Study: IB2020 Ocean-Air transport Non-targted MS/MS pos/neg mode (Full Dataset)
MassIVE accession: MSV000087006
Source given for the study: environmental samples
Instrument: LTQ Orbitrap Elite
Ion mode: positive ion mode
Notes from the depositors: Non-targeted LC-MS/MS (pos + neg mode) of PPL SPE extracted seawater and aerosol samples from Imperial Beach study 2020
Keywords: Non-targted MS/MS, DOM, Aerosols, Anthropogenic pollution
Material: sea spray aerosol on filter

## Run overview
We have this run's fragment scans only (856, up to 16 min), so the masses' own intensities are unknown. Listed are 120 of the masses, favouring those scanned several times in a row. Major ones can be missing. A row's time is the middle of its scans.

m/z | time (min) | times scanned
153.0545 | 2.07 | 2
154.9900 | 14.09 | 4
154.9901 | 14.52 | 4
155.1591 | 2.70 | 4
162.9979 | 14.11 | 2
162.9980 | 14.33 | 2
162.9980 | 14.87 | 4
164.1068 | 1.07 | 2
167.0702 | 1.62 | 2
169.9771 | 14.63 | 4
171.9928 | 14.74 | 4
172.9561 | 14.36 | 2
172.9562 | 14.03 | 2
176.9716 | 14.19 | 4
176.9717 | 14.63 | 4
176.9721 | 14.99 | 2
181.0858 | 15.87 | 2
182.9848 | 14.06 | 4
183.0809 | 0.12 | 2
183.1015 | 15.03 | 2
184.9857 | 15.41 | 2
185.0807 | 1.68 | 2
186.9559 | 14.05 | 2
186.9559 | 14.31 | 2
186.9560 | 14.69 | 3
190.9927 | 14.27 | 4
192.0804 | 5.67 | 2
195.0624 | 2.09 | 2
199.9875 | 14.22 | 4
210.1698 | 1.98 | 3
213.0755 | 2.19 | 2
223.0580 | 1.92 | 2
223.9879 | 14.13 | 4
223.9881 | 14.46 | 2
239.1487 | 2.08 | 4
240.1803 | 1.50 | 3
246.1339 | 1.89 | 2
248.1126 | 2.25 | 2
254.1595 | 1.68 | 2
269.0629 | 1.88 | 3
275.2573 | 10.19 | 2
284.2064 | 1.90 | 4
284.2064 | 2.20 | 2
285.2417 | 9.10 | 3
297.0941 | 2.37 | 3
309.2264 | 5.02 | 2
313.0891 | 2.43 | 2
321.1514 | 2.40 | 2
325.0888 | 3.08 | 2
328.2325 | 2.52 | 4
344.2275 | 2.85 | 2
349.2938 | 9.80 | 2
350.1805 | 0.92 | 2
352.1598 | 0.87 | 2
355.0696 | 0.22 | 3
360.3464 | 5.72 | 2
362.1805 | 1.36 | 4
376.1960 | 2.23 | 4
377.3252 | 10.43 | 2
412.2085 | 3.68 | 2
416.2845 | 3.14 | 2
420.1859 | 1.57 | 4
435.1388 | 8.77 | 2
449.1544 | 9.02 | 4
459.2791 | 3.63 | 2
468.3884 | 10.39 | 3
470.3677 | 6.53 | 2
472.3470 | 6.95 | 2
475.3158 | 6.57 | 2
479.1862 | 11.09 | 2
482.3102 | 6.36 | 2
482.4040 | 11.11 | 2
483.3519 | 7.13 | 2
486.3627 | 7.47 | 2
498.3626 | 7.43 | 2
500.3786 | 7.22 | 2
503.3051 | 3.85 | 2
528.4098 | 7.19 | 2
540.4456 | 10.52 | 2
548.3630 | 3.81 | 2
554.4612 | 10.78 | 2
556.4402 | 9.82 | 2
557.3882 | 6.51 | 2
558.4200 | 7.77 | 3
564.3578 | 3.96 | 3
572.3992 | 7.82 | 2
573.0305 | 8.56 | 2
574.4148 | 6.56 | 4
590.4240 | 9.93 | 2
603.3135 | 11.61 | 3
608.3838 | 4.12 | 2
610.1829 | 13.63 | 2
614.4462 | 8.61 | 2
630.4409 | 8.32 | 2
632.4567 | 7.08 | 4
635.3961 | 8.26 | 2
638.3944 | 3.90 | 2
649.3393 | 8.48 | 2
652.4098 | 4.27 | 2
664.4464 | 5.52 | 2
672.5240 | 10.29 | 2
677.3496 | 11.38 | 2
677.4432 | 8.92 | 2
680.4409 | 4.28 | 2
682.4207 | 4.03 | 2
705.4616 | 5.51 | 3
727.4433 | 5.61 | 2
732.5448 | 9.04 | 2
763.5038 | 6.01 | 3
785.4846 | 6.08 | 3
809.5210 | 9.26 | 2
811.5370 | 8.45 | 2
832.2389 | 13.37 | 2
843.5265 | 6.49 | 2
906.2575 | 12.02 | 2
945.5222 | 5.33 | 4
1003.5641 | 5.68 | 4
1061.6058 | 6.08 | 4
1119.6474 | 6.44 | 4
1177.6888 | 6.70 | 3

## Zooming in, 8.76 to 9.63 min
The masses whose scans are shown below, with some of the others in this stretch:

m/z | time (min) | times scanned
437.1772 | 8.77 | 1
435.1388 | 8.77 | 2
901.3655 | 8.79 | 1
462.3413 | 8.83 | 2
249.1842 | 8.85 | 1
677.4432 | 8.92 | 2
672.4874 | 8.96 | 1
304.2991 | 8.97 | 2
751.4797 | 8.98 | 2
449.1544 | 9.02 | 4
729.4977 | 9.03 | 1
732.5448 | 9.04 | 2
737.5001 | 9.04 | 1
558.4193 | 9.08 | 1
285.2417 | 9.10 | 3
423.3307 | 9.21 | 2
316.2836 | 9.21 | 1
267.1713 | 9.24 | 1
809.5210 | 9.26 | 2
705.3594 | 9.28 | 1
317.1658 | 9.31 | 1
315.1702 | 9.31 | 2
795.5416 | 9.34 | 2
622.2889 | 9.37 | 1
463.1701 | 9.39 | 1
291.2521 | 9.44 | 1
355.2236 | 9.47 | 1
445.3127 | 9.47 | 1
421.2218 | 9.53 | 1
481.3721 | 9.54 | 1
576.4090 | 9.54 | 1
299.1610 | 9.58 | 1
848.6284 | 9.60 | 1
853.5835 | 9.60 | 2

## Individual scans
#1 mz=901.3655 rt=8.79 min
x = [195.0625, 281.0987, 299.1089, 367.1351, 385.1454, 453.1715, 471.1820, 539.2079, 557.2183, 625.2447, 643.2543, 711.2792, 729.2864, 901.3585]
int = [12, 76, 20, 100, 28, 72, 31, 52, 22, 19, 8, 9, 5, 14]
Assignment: [M+Na]+ of C40H62O21, probably CC(O)CC(=O)OC(C)CC(=O)OC(C)CC(=O)OC(C)CC(=O)OC(C)CC(=O)OC(C)CC(=O)OC(C)CC(=O)OC(C)CC(=O)OC(C)CC(=O)OC(C)CC(=O)O.
Candidates for C40H62O21 [M+Na]+, with the chance of each: CC(O)CC(=O)OC(C)CC(=O)OC(C)CC(=O)OC(C)CC(=O)OC(C)CC(=O)OC(C)CC(=O)OC(C)CC(=O)OC(C)CC(=O)OC(C)CC(=O)OC(C)CC(=O)O (0.76); other (0.24)
Annotated peaks: 195.0625 C8H12NaO4+; 281.0987 C12H18NaO6+; 299.1089 C12H20NaO7+; 367.1351 C16H24NaO8+; 385.1454 C16H26NaO9+; 453.1715 C20H30NaO10+; 471.1820 C20H32NaO11+; 539.2079 C24H36NaO12+; 557.2183 C24H38NaO13+; 625.2447 C28H42NaO14+; 643.2543 C28H44NaO15+; 711.2792 C32H48NaO16+; 901.3585 precursor

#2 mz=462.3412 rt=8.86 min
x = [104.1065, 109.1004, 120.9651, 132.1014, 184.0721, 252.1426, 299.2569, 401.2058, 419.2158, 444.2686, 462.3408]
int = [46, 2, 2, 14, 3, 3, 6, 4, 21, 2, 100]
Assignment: [M+H]+ of C24H47NO7; probably LDGCC 14:0, CCCCCCCCCCCCCC(=O)OCC(O)COC(OCC[N+](C)(C)C)C(=O)[O-] or a near isomer.
Candidates for C24H47NO7 [M+H]+, with the chance of each: LDGCC 14:0, CCCCCCCCCCCCCC(=O)OCC(O)COC(OCC[N+](C)(C)C)C(=O)[O-] (0.37); other (0.63)
Annotated peaks: 104.1065 C5H14NO+; 109.1004 C8H13+; 132.1014 C6H14NO2+; 252.1426 C10H22NO6+; 299.2569 C18H35O3+; 462.3408 precursor

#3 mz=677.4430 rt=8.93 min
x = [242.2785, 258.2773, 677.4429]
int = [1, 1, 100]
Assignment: The ion is C33H66NaO12+. Another ion of the same compound would help confirm this.

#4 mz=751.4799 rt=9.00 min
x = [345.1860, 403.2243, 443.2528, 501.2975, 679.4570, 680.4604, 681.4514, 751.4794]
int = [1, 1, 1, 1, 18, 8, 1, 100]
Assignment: The ion is C44H68N2O6P+. A better scan would help confirm this.
Annotated peaks: 679.4570 C41H64N2O4P+; 751.4794 precursor

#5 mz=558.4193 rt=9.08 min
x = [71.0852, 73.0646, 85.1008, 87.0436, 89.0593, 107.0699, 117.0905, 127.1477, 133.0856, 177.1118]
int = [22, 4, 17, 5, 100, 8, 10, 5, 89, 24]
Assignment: [M+NH4]+ of C27H56O10; best candidate, uncertain: CCCCCCCCCOCCOCCOCCOCCOCCOCCOCCOCCOCCO.
Candidates for C27H56O10 [M+NH4]+, with the chance of each: CCCCCCCCCOCCOCCOCCOCCOCCOCCOCCOCCOCCO (0.54); other (0.46)
Annotated peaks: 71.0852 C5H11+; 73.0646 C4H9O+; 85.1008 C6H13+; 87.0436 C4H7O2+; 89.0593 C4H9O2+; 107.0699 C4H11O3+; 117.0905 C6H13O2+; 127.1477 C9H19+; 133.0856 C6H13O3+; 177.1118 C8H17O4+

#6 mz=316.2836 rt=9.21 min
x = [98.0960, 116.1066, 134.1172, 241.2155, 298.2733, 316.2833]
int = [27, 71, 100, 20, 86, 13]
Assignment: [M+H]+ of C18H37NO3; probably N,N-bis(2-hydroxypropyl)dodecanamide, CCCCCCCCCCCC(=O)N(CC(C)O)CC(C)O or a near isomer. Class: Fatty Acyls.
Annotated peaks: 98.0960 C6H12N+; 116.1066 C6H14NO+; 134.1172 C6H16NO2+; 241.2155 C15H29O2+; 298.2733 C18H36NO2+; 316.2833 precursor

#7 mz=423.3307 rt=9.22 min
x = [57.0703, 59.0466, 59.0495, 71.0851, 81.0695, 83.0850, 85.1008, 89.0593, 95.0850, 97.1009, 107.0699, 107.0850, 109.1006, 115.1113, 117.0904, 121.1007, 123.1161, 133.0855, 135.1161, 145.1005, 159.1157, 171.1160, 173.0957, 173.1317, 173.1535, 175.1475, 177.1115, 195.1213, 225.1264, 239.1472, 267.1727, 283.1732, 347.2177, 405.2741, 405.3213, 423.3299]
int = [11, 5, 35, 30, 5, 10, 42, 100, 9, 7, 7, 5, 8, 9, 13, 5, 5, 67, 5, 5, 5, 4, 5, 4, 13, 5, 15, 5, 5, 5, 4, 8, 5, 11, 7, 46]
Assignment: Tentatively CCCCCCCCCCOCCOCCOCCOCCOCCOCCO or a related isomer (C22H46O7, [M+H]+).
Annotated peaks: 57.0703 C4H9+; 59.0495 C3H7O+; 71.0851 C5H11+; 81.0695 C6H9+; 83.0850 C6H11+; 85.1008 C6H13+; 89.0593 C4H9O2+; 95.0850 C7H11+; 97.1009 C7H13+; 107.0699 C4H11O3+; 107.0850 C8H11+; 109.1006 C8H13+; 115.1113 C7H15O+; 117.0904 C6H13O2+; 121.1007 C9H13+; 123.1161 C9H15+; 133.0855 C6H13O3+; 135.1161 C10H15+; 145.1005 C11H13+; 159.1157 C12H15+; 171.1160 C13H15+; 173.0957 C12H13O+; 173.1317 C13H17+; 173.1535 C10H21O2+; 175.1475 C13H19+; 177.1115 C8H17O4+; 195.1213 C8H19O5+; 239.1472 C10H23O6+; 423.3299 precursor

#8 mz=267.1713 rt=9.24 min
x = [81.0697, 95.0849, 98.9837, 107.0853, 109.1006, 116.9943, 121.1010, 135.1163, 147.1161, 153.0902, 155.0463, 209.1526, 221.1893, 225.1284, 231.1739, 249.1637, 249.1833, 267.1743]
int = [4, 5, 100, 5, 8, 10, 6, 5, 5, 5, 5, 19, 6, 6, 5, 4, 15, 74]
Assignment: Ranked ion formulas (unconfirmed): C12H28O4P+, score 0.80; C17H24NaO+, score 0.09. If right, neutral C12H27O4P, [M+H]+. Under C12H28O4P+: assigned ions: 155.0463 C4H12O4P+, 147.1161 C11H15+, 135.1163 C10H15+, 121.1010 C9H13+, 109.1006 C8H13+, 107.0853 C8H11+, 98.9837 H4O4P+, 95.0849 C7H11+, 81.0697 C6H9+.

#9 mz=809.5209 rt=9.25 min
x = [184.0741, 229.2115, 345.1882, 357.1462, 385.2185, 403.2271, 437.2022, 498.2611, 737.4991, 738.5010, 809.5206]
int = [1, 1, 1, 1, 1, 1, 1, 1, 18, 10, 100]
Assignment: Best ion formula, uncertain: C39H78NaO15+. Another ion of the same compound would help confirm this.
Annotated peaks: 345.1882 C15H30NaO7+; 385.2185 C18H34NaO7+; 737.4991 C36H74NaO13+; 809.5206 precursor

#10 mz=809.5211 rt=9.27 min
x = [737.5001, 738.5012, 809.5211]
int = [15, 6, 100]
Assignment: Likely formula C39H78O15 ([M+Na]+, ion C39H78NaO15+). Another ion of the same compound would help confirm this.

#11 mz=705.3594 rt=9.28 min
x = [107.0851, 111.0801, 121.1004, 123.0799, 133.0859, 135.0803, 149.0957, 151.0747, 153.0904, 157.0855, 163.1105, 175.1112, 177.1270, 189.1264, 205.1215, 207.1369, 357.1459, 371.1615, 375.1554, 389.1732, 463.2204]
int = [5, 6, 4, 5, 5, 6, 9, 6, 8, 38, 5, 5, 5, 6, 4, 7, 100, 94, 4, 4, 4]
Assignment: Ranked ion formulas (unconfirmed): C39H54NaO10+, score 0.34. Small ions: 157.0855 C8H13O3+, 149.0957 C10H13O+, 135.0803 C9H11O+, 111.0801 C7H11O+.

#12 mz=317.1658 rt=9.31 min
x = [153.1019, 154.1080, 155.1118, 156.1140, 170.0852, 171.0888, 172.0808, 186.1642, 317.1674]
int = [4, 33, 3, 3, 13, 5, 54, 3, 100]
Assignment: Small ions: 154.1080 C6H12N5+.

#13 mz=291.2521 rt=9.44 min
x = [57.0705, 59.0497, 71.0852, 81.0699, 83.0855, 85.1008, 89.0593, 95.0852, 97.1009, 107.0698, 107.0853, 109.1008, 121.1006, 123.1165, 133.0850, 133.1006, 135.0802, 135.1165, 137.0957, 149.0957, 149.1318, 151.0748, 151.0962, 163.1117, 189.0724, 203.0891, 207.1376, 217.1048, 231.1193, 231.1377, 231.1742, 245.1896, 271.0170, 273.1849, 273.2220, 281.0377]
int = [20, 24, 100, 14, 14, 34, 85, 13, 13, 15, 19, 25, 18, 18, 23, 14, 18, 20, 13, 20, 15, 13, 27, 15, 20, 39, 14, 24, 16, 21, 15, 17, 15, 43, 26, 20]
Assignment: Likely formula C16H34O4 ([M+H]+, ion C16H35O4+). Class: Organooxygen compounds.
Annotated peaks: 57.0705 C4H9+; 59.0497 C3H7O+; 71.0852 C5H11+; 81.0699 C6H9+; 83.0855 C6H11+; 85.1008 C6H13+; 95.0852 C7H11+; 97.1009 C7H13+; 107.0698 C4H11O3+; 107.0853 C8H11+; 109.1008 C8H13+; 121.1006 C9H13+; 123.1165 C9H15+; 133.1006 C10H13+; 135.1165 C10H15+; 137.0957 C9H13O+; 149.1318 C11H17+; 151.0962 C6H15O4+

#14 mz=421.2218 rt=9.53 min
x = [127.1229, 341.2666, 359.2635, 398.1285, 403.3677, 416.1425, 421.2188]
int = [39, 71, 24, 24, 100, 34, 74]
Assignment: Best ion formula, uncertain: C18H38NaO7S+. A better scan would help confirm this.

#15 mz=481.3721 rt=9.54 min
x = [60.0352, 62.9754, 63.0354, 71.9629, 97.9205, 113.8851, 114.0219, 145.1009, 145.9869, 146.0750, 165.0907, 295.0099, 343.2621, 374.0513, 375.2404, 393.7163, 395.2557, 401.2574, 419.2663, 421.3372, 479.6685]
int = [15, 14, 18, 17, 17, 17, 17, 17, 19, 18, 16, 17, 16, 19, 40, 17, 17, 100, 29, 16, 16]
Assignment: Best ion formula, uncertain: C25H53O8+. A better scan would help confirm this.

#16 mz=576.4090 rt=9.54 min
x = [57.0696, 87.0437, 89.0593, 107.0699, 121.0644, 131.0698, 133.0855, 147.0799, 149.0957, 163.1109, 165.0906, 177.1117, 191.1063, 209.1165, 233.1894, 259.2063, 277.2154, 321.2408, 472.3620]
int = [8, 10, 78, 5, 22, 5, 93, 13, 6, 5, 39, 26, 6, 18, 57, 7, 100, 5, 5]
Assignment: [M+NH4]+ of C30H54O9; best candidate, uncertain: Anapoe-X-114, CC(C)(C)CC(C)(C)c1ccc(OCCOCCOCCOCCOCCOCCOCCOCCO)cc1.
Candidates for C30H54O9 [M+NH4]+, with the chance of each: Anapoe-X-114, CC(C)(C)CC(C)(C)c1ccc(OCCOCCOCCOCCOCCOCCOCCOCCO)cc1 (0.52); CCCCCCCCc1ccc(OCCOCCOCCOCCOCCOCCOCCOCCO)cc1 (0.11); other (0.37)
Annotated peaks: 57.0696 C4H9+; 87.0437 C4H7O2+; 89.0593 C4H9O2+; 107.0699 C4H11O3+; 121.0644 C8H9O+; 131.0698 C6H11O3+; 133.0855 C6H13O3+; 147.0799 C10H11O+; 149.0957 C10H13O+; 163.1109 C11H15O+; 165.0906 C10H13O2+; 177.1117 C8H17O4+; 191.1063 C12H15O2+; 209.1165 C12H17O3+; 233.1894 C16H25O+; 277.2154 C18H29O2+; 472.3620 C26H50NO6+

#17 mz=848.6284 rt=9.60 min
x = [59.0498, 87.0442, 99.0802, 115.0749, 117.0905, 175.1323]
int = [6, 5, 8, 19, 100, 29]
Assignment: [M+NH4]+ of C42H86O15, probably CC(O)COC(C)COC(C)COC(C)COC(C)COC(C)COC(C)COC(C)COC(C)COC(C)COC(C)COC(C)COC(C)COC(C)CO.
Candidates for C42H86O15 [M+NH4]+, with the chance of each: CC(O)COC(C)COC(C)COC(C)COC(C)COC(C)COC(C)COC(C)COC(C)COC(C)COC(C)COC(C)COC(C)COC(C)CO (0.76); other (0.24)
Annotated peaks: 59.0498 C3H7O+; 87.0442 C4H7O2+; 99.0802 C6H11O+; 115.0749 C6H11O2+; 117.0905 C6H13O2+; 175.1323 C9H19O3+

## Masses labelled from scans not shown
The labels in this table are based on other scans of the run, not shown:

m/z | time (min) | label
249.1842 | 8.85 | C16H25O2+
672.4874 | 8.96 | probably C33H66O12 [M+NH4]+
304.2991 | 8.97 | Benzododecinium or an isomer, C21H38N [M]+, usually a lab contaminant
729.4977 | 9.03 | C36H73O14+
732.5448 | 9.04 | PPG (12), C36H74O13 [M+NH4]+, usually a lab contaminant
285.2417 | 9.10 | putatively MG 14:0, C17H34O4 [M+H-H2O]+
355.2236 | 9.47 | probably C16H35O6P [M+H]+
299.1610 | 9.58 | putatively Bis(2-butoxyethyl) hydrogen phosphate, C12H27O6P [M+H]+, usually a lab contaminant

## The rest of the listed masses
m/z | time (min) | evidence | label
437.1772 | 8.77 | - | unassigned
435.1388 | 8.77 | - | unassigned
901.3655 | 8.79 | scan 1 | likely CC(O)CC(=O)OC(C)CC(=O)OC(C)CC(=O)OC(C)CC(=O)OC(C)CC(=O)OC(C)CC(=O)OC(C)CC(=O)OC(C)CC(=O)OC(C)CC(=O)OC(C)CC(=O)O, C40H62O21 [M+Na]+
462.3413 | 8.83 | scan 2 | likely LDGCC 14:0 or an isomer, C24H47NO7 [M+H]+
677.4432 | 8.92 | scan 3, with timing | probably [M+Na]+ of the molecule that gives 672.4874 (C33H66O12)
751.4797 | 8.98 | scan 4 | probably C44H68N2O6P+
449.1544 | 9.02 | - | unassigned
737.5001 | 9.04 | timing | probably [M+Na]+ of the molecule that gives 732.5448 (PPG (12)), usually a lab contaminant
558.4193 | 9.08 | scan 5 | tentatively CCCCCCCCCOCCOCCOCCOCCOCCOCCOCCOCCOCCO, C27H56O10 [M+NH4]+, usually a lab contaminant
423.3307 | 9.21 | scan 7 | tentatively CCCCCCCCCCOCCOCCOCCOCCOCCOCCO or an isomer, C22H46O7 [M+H]+, usually a lab contaminant
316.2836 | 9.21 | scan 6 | likely N,N-bis(2-hydroxypropyl)dodecanamide or an isomer, C18H37NO3 [M+H]+, usually a lab contaminant
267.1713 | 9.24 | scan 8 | unassigned
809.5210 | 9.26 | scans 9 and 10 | probably C39H78O15 [M+Na]+
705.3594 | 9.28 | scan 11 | unassigned
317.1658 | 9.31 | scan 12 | unassigned
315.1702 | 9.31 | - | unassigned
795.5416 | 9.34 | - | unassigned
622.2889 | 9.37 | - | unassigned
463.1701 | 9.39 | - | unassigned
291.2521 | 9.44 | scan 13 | probably C16H34O4 [M+H]+
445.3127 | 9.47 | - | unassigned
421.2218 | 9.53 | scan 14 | tentatively C18H38NaO7S+
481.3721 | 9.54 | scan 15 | tentatively C25H53O8+
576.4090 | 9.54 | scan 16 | tentatively Anapoe-X-114, C30H54O9 [M+NH4]+, usually a lab contaminant
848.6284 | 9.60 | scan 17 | likely CC(O)COC(C)COC(C)COC(C)COC(C)COC(C)COC(C)COC(C)COC(C)COC(C)COC(C)COC(C)COC(C)COC(C)CO, C42H86O15 [M+NH4]+, usually a lab contaminant
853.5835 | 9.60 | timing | probably [M+Na]+ of the molecule that gives 848.6284 (C42H86O15), usually a lab contaminant

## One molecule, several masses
- At 8.96 min, 2 masses probably come from one molecule, C33H66O12: 672.4874 [M+NH4]+ and 677.4432 [M+Na]+.
- At 9.04 min, 2 masses probably come from one molecule, PPG (12) (C36H74O13), usually a lab contaminant: 732.5448 [M+NH4]+ and 737.5001 [M+Na]+.
- At 9.60 min, 2 masses probably come from one molecule, likely CC(O)COC(C)COC(C)COC(C)COC(C)COC(C)COC(C)COC(C)COC(C)COC(C)COC(C)COC(C)COC(C)COC(C)CO (C42H86O15), usually a lab contaminant: 848.6284 [M+NH4]+ and 853.5835 [M+Na]+.